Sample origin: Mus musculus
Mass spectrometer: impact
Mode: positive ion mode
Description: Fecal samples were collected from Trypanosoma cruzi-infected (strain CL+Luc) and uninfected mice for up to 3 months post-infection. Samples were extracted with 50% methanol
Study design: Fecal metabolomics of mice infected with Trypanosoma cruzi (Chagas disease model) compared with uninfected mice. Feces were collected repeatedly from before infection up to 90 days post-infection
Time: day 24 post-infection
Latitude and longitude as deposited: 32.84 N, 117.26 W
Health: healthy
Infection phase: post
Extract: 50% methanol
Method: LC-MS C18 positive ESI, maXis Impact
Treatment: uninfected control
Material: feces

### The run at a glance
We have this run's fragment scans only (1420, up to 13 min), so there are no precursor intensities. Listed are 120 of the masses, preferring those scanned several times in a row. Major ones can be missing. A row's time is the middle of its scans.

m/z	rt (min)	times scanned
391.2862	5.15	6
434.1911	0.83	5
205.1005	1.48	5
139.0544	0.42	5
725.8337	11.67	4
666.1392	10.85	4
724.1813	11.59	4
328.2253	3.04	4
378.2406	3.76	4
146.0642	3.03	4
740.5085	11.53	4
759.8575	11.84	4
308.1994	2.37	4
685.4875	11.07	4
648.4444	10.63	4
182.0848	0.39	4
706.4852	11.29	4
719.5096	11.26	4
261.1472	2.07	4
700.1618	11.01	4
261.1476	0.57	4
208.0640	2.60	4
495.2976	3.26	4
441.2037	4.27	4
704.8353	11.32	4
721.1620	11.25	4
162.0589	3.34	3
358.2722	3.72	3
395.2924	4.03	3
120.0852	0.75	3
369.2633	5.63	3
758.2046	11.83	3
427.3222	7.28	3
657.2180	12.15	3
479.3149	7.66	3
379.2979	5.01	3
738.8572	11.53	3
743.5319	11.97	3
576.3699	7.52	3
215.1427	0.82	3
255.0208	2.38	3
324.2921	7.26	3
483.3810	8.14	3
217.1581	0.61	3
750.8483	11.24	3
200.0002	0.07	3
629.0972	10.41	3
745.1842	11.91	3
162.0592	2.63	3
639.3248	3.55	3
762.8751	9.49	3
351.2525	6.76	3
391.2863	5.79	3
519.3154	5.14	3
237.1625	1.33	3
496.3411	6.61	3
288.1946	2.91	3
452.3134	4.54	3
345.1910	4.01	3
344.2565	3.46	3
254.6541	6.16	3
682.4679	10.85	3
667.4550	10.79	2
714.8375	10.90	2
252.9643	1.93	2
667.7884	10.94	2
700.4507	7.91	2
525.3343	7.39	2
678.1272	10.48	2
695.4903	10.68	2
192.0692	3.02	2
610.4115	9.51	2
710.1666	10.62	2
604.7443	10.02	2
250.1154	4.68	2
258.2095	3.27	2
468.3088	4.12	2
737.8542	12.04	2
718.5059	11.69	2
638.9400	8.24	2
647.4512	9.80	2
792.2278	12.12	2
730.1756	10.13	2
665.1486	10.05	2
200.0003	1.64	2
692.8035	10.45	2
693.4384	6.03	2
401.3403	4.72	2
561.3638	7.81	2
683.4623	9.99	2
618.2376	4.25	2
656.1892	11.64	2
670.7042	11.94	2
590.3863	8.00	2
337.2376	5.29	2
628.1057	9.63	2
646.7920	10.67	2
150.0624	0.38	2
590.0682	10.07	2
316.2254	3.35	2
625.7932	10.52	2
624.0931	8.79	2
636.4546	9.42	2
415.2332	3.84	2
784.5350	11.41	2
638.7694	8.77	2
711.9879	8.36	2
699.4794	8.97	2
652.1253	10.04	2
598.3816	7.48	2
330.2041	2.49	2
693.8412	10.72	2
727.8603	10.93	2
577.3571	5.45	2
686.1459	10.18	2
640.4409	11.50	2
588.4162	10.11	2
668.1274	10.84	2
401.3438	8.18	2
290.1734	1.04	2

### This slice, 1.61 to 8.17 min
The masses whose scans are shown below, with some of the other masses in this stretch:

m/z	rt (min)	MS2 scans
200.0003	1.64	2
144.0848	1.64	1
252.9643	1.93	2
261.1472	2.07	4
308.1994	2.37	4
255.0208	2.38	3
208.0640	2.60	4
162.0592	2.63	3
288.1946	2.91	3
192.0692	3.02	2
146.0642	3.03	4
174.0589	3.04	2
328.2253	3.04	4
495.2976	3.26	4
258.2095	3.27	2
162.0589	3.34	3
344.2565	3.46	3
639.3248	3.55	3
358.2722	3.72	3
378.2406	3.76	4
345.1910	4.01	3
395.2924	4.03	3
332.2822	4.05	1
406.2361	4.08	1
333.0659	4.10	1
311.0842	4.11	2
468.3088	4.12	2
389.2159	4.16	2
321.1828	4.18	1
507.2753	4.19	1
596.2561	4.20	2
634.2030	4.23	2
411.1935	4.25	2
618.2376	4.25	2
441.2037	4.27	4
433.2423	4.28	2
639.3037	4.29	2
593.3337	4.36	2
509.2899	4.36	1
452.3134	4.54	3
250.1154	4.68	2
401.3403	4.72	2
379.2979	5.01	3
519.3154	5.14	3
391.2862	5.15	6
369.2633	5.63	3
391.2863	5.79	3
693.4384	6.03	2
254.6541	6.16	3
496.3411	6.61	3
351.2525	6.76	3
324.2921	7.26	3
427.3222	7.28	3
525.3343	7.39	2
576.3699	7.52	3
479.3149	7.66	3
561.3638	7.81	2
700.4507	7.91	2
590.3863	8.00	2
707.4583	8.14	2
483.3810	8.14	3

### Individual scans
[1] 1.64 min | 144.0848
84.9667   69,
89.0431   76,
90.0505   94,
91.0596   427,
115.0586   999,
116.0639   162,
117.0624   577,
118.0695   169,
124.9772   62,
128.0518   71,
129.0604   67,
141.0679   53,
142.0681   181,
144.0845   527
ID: The ion is best explained as C7H14NS+.
Peak assignments:
- 144.0845: C7H14NS+ precursor
- 118.0695: C5H12NS+ (C2H2 lost)
- 115.0586: C6H11S+ (CH3N lost)
- 91.0596: C4H11S+ (C3H3N lost)
- 89.0431: C4H9S+ (C3H5N lost)

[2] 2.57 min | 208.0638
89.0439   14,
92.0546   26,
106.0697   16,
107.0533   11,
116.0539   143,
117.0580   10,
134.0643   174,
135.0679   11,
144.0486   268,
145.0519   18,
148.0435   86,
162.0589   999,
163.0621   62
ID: Likely formula C7H13NO4S ([M+H]+, ion C7H14NO4S+). Class: Carboxylic acids and derivatives.
Peak assignments:
- 162.0589: C6H12NO2S+ (CH2O2 lost)
- 148.0435: C5H10NO2S+ (C2H4O2 lost)
- 144.0486: C6H10NOS+ (CH2O2 + H2O lost)
- 134.0643: C5H12NOS+ (C2H2O3 lost)
- 116.0539: C5H10NS+ (C2H4O4 lost)

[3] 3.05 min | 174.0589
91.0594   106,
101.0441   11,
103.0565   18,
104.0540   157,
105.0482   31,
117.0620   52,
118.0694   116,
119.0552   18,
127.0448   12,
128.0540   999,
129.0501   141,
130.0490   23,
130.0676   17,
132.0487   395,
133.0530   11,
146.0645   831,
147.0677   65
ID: Best ion formula, uncertain: C7H12NO2S+.
Peak assignments:
- 146.0645: C6H12NOS+ (CO lost)
- 132.0487: C5H10NOS+ (C2H2O lost)
- 128.0540: C6H10NS+ (CH2O2 lost)
- 118.0694: C5H12NS+ (C2O2 lost)
- 104.0540: C4H10NS+ (C3H2O2 lost)
- 91.0594: C4H11S+ (C3HNO2 lost)

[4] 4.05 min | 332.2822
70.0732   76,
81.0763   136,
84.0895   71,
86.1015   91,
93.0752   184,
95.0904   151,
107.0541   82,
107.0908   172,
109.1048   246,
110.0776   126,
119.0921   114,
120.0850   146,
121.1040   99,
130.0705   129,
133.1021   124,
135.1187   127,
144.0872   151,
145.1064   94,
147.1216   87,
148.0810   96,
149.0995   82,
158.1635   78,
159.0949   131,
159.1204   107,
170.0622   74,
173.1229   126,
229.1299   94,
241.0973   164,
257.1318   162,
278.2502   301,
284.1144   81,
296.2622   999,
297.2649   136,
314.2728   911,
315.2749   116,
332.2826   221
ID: Best ion formula, uncertain: C18H38NO4+.

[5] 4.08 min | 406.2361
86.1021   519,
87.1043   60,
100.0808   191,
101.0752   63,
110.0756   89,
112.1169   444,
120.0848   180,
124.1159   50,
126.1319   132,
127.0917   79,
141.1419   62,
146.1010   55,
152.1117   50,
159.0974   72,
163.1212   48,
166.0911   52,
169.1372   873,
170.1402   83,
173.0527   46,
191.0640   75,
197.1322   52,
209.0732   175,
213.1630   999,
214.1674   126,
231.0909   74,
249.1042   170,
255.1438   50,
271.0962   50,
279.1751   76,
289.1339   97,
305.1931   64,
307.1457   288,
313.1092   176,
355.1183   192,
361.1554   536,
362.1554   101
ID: Best ion formula, uncertain: C21H32N3O5+. A better scan would help confirm this. Much of the strong signal is not assigned to this ion.

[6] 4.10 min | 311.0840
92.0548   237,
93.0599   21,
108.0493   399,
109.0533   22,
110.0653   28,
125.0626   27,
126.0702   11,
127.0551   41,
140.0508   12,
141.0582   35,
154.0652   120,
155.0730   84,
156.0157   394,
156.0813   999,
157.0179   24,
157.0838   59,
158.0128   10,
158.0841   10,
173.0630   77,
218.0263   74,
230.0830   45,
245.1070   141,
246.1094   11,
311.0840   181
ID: Likely Sulfadimethoxine, COc1cc(NS(=O)(=O)c2ccc(N)cc2)nc(OC)n1 (C12H14N4O4S, [M+H]+).
Candidates for C12H14N4O4S [M+H]+, with the chance of each:
- Sulfadimethoxine, COc1cc(NS(=O)(=O)c2ccc(N)cc2)nc(OC)n1 0.79
- sulphamoprine, COc1cc(OC)nc(NS(=O)(=O)c2ccc(N)cc2)n1 0.09
- Sulfadoxine, COc1ncnc(NS(=O)(=O)c2ccc(N)cc2)c1OC 0.05
- none of these 0.07
Peak assignments:
- 311.0840: C12H15N4O4S+ precursor
- 245.1070: C12H13N4O2+ (H2O2S lost)
- 156.0813: C11H10N+ (CH5N3O4S lost)
- 127.0551: C10H7+ (C2H8N4O4S lost)
- 108.0493: C3H10NOS+
- 92.0548: C3H10NS+

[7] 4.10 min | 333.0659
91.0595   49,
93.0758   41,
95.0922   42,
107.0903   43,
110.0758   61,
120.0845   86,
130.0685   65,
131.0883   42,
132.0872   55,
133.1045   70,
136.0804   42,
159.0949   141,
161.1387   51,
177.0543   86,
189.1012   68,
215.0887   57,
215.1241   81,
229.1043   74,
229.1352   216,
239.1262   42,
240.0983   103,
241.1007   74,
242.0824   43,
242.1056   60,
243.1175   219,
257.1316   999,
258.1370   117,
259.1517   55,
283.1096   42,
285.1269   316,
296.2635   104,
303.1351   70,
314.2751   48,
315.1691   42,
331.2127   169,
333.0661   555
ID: Comes out with scan 6, and together they fit one molecule, C12H14N4O4S, as [M+H]+ there and [M+Na]+ here. So this ion is probably C12H14N4NaO4S+.

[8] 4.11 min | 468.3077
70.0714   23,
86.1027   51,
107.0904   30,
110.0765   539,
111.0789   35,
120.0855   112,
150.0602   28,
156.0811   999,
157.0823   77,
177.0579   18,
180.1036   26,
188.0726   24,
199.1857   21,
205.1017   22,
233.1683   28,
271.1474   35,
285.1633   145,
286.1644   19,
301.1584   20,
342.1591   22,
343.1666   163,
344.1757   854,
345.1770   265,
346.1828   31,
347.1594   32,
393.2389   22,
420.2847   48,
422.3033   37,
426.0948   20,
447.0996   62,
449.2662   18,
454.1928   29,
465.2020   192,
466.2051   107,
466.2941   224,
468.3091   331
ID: Best ion formula, uncertain: C24H42N3O6+. A better scan would help confirm this. Much of the strong signal is not assigned to this ion.

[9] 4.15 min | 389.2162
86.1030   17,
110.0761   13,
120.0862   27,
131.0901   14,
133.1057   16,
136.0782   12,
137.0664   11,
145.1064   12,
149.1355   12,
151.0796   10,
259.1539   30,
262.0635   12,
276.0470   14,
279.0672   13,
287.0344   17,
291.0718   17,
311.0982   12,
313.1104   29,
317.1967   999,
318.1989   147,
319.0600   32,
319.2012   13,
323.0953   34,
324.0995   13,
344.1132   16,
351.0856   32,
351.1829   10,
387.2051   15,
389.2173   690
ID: Likely formula C17H34O8 ([M+Na]+, ion C17H34NaO8+). A better scan would help confirm this.
Candidates for C17H34O8 [M+Na]+, with the chance of each:
- CCCCOCCOCCOCCOCCOCCOCCC(=O)O 0.23
- none of these 0.77

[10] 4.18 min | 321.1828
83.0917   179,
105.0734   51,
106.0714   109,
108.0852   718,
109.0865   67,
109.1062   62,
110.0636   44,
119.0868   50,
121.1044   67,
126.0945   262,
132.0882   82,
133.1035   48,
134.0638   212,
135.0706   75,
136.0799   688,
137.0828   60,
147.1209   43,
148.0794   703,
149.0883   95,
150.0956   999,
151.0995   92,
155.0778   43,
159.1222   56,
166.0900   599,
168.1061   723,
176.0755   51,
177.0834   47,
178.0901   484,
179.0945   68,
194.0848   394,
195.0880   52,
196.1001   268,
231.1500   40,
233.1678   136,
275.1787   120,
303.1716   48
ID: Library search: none. No confident formula. Mass differences fit CH2O2 to 275.1787.

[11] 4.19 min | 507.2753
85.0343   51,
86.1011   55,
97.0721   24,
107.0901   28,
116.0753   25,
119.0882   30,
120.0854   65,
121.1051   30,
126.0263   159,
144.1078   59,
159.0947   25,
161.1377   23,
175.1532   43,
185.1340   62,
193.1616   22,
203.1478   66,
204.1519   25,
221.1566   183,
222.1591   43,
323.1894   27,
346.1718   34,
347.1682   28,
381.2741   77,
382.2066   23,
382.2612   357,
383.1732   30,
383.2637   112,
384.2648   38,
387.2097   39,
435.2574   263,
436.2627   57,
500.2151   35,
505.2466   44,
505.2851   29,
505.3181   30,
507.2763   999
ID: Best ion formula, uncertain: C23H43N2O8S+.
Peak assignments:
- 507.2763: C23H43N2O8S+ precursor
- 435.2574: C20H39N2O6S+ (C3H4O2 lost)
- 383.1732: C16H31O8S+ (C7H12N2 lost)
- 382.2066: C20H32NO4S+
- 346.1718: C16H28NO5S+ (C7H15NO3 lost)
- 203.1478: C11H23OS+
- 193.1616: C13H21O+
- 185.1340: C14H17+
- 161.1377: C9H21S+
- 159.0947: C7H15N2S+
- 120.0854: C5H14NS+
- 119.0882: C6H15S+

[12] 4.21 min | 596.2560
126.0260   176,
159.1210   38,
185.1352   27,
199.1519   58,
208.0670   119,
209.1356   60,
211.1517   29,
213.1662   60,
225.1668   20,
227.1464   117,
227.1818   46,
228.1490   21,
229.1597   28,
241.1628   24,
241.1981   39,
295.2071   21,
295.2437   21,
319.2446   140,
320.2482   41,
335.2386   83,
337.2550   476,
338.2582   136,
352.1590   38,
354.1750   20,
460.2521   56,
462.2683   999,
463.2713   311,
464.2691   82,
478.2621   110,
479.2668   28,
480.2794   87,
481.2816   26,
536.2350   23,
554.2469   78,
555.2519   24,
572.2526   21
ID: [M+H]+ of C26H45NO10S2; a weak lead is 3-Sulfocholyltaurine, CC(CCC(=O)NCCS(=O)(=O)O)C1CCC2C3C(O)CC4CC(OS(=O)(=O)O)CCC4(C)C3CC(O)C12C or something close to it. Class: Steroids and steroid derivatives.
Candidates for C26H45NO10S2 [M+H]+, with the chance of each:
- 3-Sulfocholyltaurine, CC(CCC(=O)NCCS(=O)(=O)O)C1CCC2C3C(O)CC4CC(OS(=O)(=O)O)CCC4(C)C3CC(O)C12C 0.40
- CC(CCC(=O)NCCS(=O)(=O)O)C1CCC2C3C(OS(=O)(=O)O)CC4CC(O)CCC4(C)C3CC(O)C12C 0.13
- CC(CCC(=O)NCCS(=O)(=O)O)C1CCC2C3C(OS(=O)(=O)O)C(O)C4CC(O)CCC4(C)C3CCC12C 0.06
- none of these 0.41
Peak assignments:
- 554.2469: C24H44NO9S2+ (C2H2O lost)
- 335.2386: C24H31O+
- 227.1818: C17H23+
- 213.1662: C16H21+
- 208.0670: C7H14NO4S+
- 199.1519: C12H23S+

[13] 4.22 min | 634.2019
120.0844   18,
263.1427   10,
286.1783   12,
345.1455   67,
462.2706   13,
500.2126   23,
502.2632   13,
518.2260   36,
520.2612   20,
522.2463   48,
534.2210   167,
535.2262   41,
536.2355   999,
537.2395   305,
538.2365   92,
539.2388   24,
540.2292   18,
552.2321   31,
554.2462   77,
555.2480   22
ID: Best ion formula, uncertain: C34H28N5O8+. This ion alone may not settle the call. Much of the strong signal is not assigned to this ion.

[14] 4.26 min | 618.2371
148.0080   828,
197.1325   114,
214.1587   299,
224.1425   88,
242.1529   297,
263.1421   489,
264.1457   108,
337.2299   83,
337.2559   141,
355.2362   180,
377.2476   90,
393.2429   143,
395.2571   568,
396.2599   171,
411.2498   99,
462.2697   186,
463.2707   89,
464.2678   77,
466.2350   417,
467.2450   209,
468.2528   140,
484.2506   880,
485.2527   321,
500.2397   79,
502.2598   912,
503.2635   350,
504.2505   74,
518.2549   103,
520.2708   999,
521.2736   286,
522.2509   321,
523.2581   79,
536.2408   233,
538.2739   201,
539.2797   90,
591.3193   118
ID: Comes out with scan 12, and together they fit one molecule, C26H45NO10S2, as [M+H]+ there and [M+Na]+ here. That would make the ion C26H45NNaO10S2+.
Candidates for C26H45NO10S2 [M+Na]+, with the chance of each:
- 3-Sulfocholyltaurine, CC(CCC(=O)NCCS(=O)(=O)O)C1CCC2C3C(O)CC4CC(OS(=O)(=O)O)CCC4(C)C3CC(O)C12C 0.20
- none of these 0.80
Peak assignments:
- 536.2408: C24H42NO8S2+ (C2H3NaO2 lost)
- 522.2509: C25H41NNaO7S+ (CH4O3S lost)
- 504.2505: C24H42NO6S2+ (C2H3NaO4 lost)
- 500.2397: C21H42NO8S2+ (C5H3NaO2 lost)
- 466.2350: C21H40NO6S2+ (C5H5NaO4 lost)
- 355.2362: C16H35O8+
- 242.1529: C14H21NNaO+
- 224.1425: C14H19NNa+
- 148.0080: C4H6NO3S+

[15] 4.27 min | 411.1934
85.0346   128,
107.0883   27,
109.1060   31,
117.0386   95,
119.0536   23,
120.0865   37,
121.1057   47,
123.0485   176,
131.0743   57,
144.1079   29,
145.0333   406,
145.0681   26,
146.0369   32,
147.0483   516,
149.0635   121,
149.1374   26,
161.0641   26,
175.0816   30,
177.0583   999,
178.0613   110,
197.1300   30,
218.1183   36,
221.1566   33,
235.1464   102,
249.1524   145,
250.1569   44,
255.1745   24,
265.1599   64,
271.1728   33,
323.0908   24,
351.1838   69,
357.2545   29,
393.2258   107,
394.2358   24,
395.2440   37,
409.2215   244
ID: Ion formula C23H27N2O5+; adduct and structure open. A better scan would help confirm this.

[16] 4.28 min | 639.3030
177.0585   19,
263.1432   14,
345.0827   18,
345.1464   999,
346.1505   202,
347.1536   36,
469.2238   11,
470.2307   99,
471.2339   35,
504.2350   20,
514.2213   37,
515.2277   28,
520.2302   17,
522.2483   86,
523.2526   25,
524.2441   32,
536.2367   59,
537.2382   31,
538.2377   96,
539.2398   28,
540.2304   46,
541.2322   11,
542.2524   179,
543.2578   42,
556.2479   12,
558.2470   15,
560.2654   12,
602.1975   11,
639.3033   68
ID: Best ion formula, uncertain: C33H43N4O9+. A better scan would help confirm this.
Peak assignments:
- 639.3033: C33H43N4O9+ precursor
- 542.2524: C28H36N3O8+ (C5H7NO lost)
- 538.2377: C32H32N3O5+
- 470.2307: C25H32N3O6+ (C8H11NO3 lost)
- 345.1464: C18H21N2O5+

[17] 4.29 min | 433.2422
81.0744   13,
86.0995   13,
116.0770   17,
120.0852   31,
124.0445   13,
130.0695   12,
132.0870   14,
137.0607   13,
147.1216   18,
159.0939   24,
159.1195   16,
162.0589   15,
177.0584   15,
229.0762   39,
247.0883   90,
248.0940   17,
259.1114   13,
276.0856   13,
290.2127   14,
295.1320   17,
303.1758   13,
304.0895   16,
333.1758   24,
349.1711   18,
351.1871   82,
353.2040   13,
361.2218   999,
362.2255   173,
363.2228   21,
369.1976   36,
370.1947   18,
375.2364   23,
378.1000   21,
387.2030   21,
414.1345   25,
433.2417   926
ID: Best ion formula, uncertain: C19H38NaO9+.
Candidates for C19H38O9 [M+Na]+, with the chance of each:
- CCCCOCCOCCOCCOCCOCCOCCOCCC(=O)O 0.23
- none of these 0.77

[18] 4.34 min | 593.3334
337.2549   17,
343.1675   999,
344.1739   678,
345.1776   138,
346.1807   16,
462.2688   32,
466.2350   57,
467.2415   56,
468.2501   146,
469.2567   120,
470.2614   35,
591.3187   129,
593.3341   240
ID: Likely formula C33H44N4O6 ([M+H]+, ion C33H45N4O6+). Class: Tetrapyrroles and derivatives.
Candidates for C33H44N4O6 [M+H]+, with the chance of each:
- CCC1=C(C)C(=O)NC1CC1=NC(=Cc2[nH]c(CC3NC(=O)C(CC)C3C)c(C)c2CCC(=O)O)C(CCC(=O)O)=C1C (in silico) 0.12
- CCC=C(C)C(Cc1[nH]c(C=C2N=C(CC3NC(=O)C(C)=C3CC)C(C)=C2CCC(=O)O)c(CCC(=O)O)c1C)NC=O 0.04
- none of these 0.84
Peak assignments:
- 593.3341: C33H45N4O6+ precursor
- 468.2501: C26H34N3O5+ (C7H11NO lost)
- 467.2415: C28H35O6+ (C5H10N4 lost)
- 466.2350: C26H32N3O5+ (C7H13NO lost)
- 343.1675: C19H23N2O4+

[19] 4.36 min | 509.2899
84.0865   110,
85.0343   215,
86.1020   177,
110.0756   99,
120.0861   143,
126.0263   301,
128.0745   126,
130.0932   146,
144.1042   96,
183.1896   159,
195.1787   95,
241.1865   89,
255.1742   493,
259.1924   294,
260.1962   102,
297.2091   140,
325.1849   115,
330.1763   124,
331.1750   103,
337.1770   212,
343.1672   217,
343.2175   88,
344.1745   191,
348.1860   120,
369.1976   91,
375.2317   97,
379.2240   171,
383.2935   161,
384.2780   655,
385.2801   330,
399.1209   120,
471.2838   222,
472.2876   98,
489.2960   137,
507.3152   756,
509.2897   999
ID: Likely formula C23H44N2O8S ([M+H]+, ion C23H45N2O8S+). A better scan would help confirm this.
Candidates for C23H44N2O8S [M+H]+, with the chance of each:
- C[N+](C)(C)CC(CC(=O)[O-])OC(=O)CCCCCCCCCCCCC(=O)NCCS(=O)(=O)O (in silico) 0.18
- none of these 0.82
Peak assignments:
- 509.2897: C23H45N2O8S+ precursor
- 385.2801: C22H41O3S+ (CH4N2O5 lost)
- 384.2780: C21H38NO5+ (C2H7NO3S lost)
- 383.2935: C21H39N2O4+ (C2H6O4S lost)
- 379.2240: C20H31N2O5+
- 369.1976: C16H33O7S+ (C7H12N2O lost)
- 348.1860: C16H30NO5S+ (C7H15NO3 lost)
- 330.1763: C16H28NO4S+ (C7H17NO4 lost)
- 325.1849: C14H29O8+ (C9H16N2S lost)
- 297.2091: C17H29O4+
- 259.1924: C14H27O4+
- 144.1042: C7H14NO2+
- 120.0861: C5H14NS+

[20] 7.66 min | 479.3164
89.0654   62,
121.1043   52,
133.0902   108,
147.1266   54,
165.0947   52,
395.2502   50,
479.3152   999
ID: Best ion formula, uncertain: C29H44NaO4+. A better scan would help confirm this.

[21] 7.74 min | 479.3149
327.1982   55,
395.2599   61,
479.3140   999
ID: Best ion formula, uncertain: C29H44NaO4+. A better scan would help confirm this.
Candidates for C29H44O4 [M+Na]+, with the chance of each:
- Callystatin A, CCC(C=CC1CC=CC(=O)O1)=CC(C)CC=CC(C)=CC(C)C(=O)C(C)C(O)C(C)CC 0.26
- COc1cc(C)c(OC)c(CC=C(C)CCC=C(C)CCCC(C)C(=O)CC2OC2(C)C)c1 0.04
- none of these 0.70
Peak assignments:
- 479.3140: C29H44NaO4+ precursor
- 327.1982: C21H27O3+ (C8H17NaO lost)

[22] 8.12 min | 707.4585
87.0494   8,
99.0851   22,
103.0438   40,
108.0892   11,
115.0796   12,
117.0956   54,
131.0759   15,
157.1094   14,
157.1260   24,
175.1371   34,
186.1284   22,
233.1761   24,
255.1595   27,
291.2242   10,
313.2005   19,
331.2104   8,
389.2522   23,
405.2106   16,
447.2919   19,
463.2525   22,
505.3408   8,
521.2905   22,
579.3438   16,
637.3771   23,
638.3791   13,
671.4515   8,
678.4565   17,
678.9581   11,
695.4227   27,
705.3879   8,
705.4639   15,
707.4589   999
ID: Best ion formula, uncertain: C34H68NaO13+. A better scan would help confirm this.

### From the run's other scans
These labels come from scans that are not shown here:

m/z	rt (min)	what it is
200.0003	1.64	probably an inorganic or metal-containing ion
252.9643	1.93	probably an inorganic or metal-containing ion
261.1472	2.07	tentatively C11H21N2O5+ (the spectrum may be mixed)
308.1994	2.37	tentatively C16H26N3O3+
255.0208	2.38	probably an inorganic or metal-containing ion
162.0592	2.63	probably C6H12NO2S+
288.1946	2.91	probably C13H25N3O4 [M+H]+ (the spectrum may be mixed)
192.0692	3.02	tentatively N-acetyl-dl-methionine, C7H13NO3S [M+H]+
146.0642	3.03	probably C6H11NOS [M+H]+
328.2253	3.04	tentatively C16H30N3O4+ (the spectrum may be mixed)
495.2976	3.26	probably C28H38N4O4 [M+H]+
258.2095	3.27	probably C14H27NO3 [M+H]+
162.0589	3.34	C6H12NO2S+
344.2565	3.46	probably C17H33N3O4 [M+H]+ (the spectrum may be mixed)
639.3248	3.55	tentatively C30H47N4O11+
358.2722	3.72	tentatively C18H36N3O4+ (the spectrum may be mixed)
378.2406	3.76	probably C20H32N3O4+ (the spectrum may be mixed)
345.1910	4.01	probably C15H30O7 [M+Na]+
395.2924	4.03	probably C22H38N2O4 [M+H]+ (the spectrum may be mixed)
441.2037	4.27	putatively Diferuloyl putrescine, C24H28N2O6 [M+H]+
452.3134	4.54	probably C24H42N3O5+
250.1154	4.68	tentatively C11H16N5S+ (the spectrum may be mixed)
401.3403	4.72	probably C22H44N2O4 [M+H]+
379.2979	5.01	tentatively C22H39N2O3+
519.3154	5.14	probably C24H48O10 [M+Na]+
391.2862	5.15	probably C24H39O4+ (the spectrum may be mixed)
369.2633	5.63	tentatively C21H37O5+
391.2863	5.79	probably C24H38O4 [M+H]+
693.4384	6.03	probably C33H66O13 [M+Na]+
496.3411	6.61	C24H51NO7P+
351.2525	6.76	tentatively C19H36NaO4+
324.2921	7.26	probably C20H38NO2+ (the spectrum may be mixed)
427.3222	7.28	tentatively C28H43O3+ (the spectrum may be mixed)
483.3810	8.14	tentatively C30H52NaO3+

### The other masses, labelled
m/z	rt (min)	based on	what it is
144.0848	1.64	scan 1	C7H14NS+
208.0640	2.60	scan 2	probably C7H13NO4S [M+H]+
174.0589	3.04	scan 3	tentatively C7H12NO2S+
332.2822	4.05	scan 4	tentatively C18H38NO4+
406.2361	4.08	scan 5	tentatively C21H32N3O5+ (the spectrum may be mixed)
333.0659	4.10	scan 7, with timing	probably [M+Na]+ of the molecule that gives 311.0842 (likely Sulfadimethoxine), often an added standard
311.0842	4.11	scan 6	likely Sulfadimethoxine, C12H14N4O4S [M+H]+, often an added standard
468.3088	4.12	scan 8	tentatively C24H42N3O6+ (the spectrum may be mixed)
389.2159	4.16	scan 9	probably C17H34O8 [M+Na]+
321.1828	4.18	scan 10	unlabelled
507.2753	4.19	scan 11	tentatively C23H43N2O8S+
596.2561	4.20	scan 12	tentatively 3-Sulfocholyltaurine or an isomer, C26H45NO10S2 [M+H]+
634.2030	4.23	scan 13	tentatively C34H28N5O8+ (the spectrum may be mixed)
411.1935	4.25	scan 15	probably C23H27N2O5+
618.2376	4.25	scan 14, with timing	probably [M+Na]+ of the molecule that gives 596.2561 (tentatively 3-Sulfocholyltaurine or an isomer)
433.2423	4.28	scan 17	tentatively C19H38NaO9+
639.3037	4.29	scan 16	tentatively C33H43N4O9+
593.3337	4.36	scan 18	probably C33H44N4O6 [M+H]+
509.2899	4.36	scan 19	probably C23H44N2O8S [M+H]+
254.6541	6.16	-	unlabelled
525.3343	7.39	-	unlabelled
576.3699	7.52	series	likely a PEG-type polymer or detergent, one of a series with steps of C2H4O
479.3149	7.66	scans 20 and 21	tentatively C29H44NaO4+
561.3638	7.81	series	likely a PEG-type polymer or detergent, one of a series with steps of C2H4O
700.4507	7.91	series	likely a PEG-type polymer or detergent, one of a series with steps of C2H4O
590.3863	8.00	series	likely a PEG-type polymer or detergent, one of a series with steps of C2H4O
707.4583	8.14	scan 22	tentatively C34H68NaO13+, in a PEG-type series, so probably a contaminant

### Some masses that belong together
- At 4.11 min, 2 masses probably come from one molecule, likely Sulfadimethoxine (C12H14N4O4S), often an added standard: 311.0842 [M+H]+ and 333.0659 [M+Na]+.
- At 4.20 min, 2 masses probably come from one molecule, tentatively 3-Sulfocholyltaurine or an isomer (C26H45NO10S2): 596.2561 [M+H]+ and 618.2376 [M+Na]+.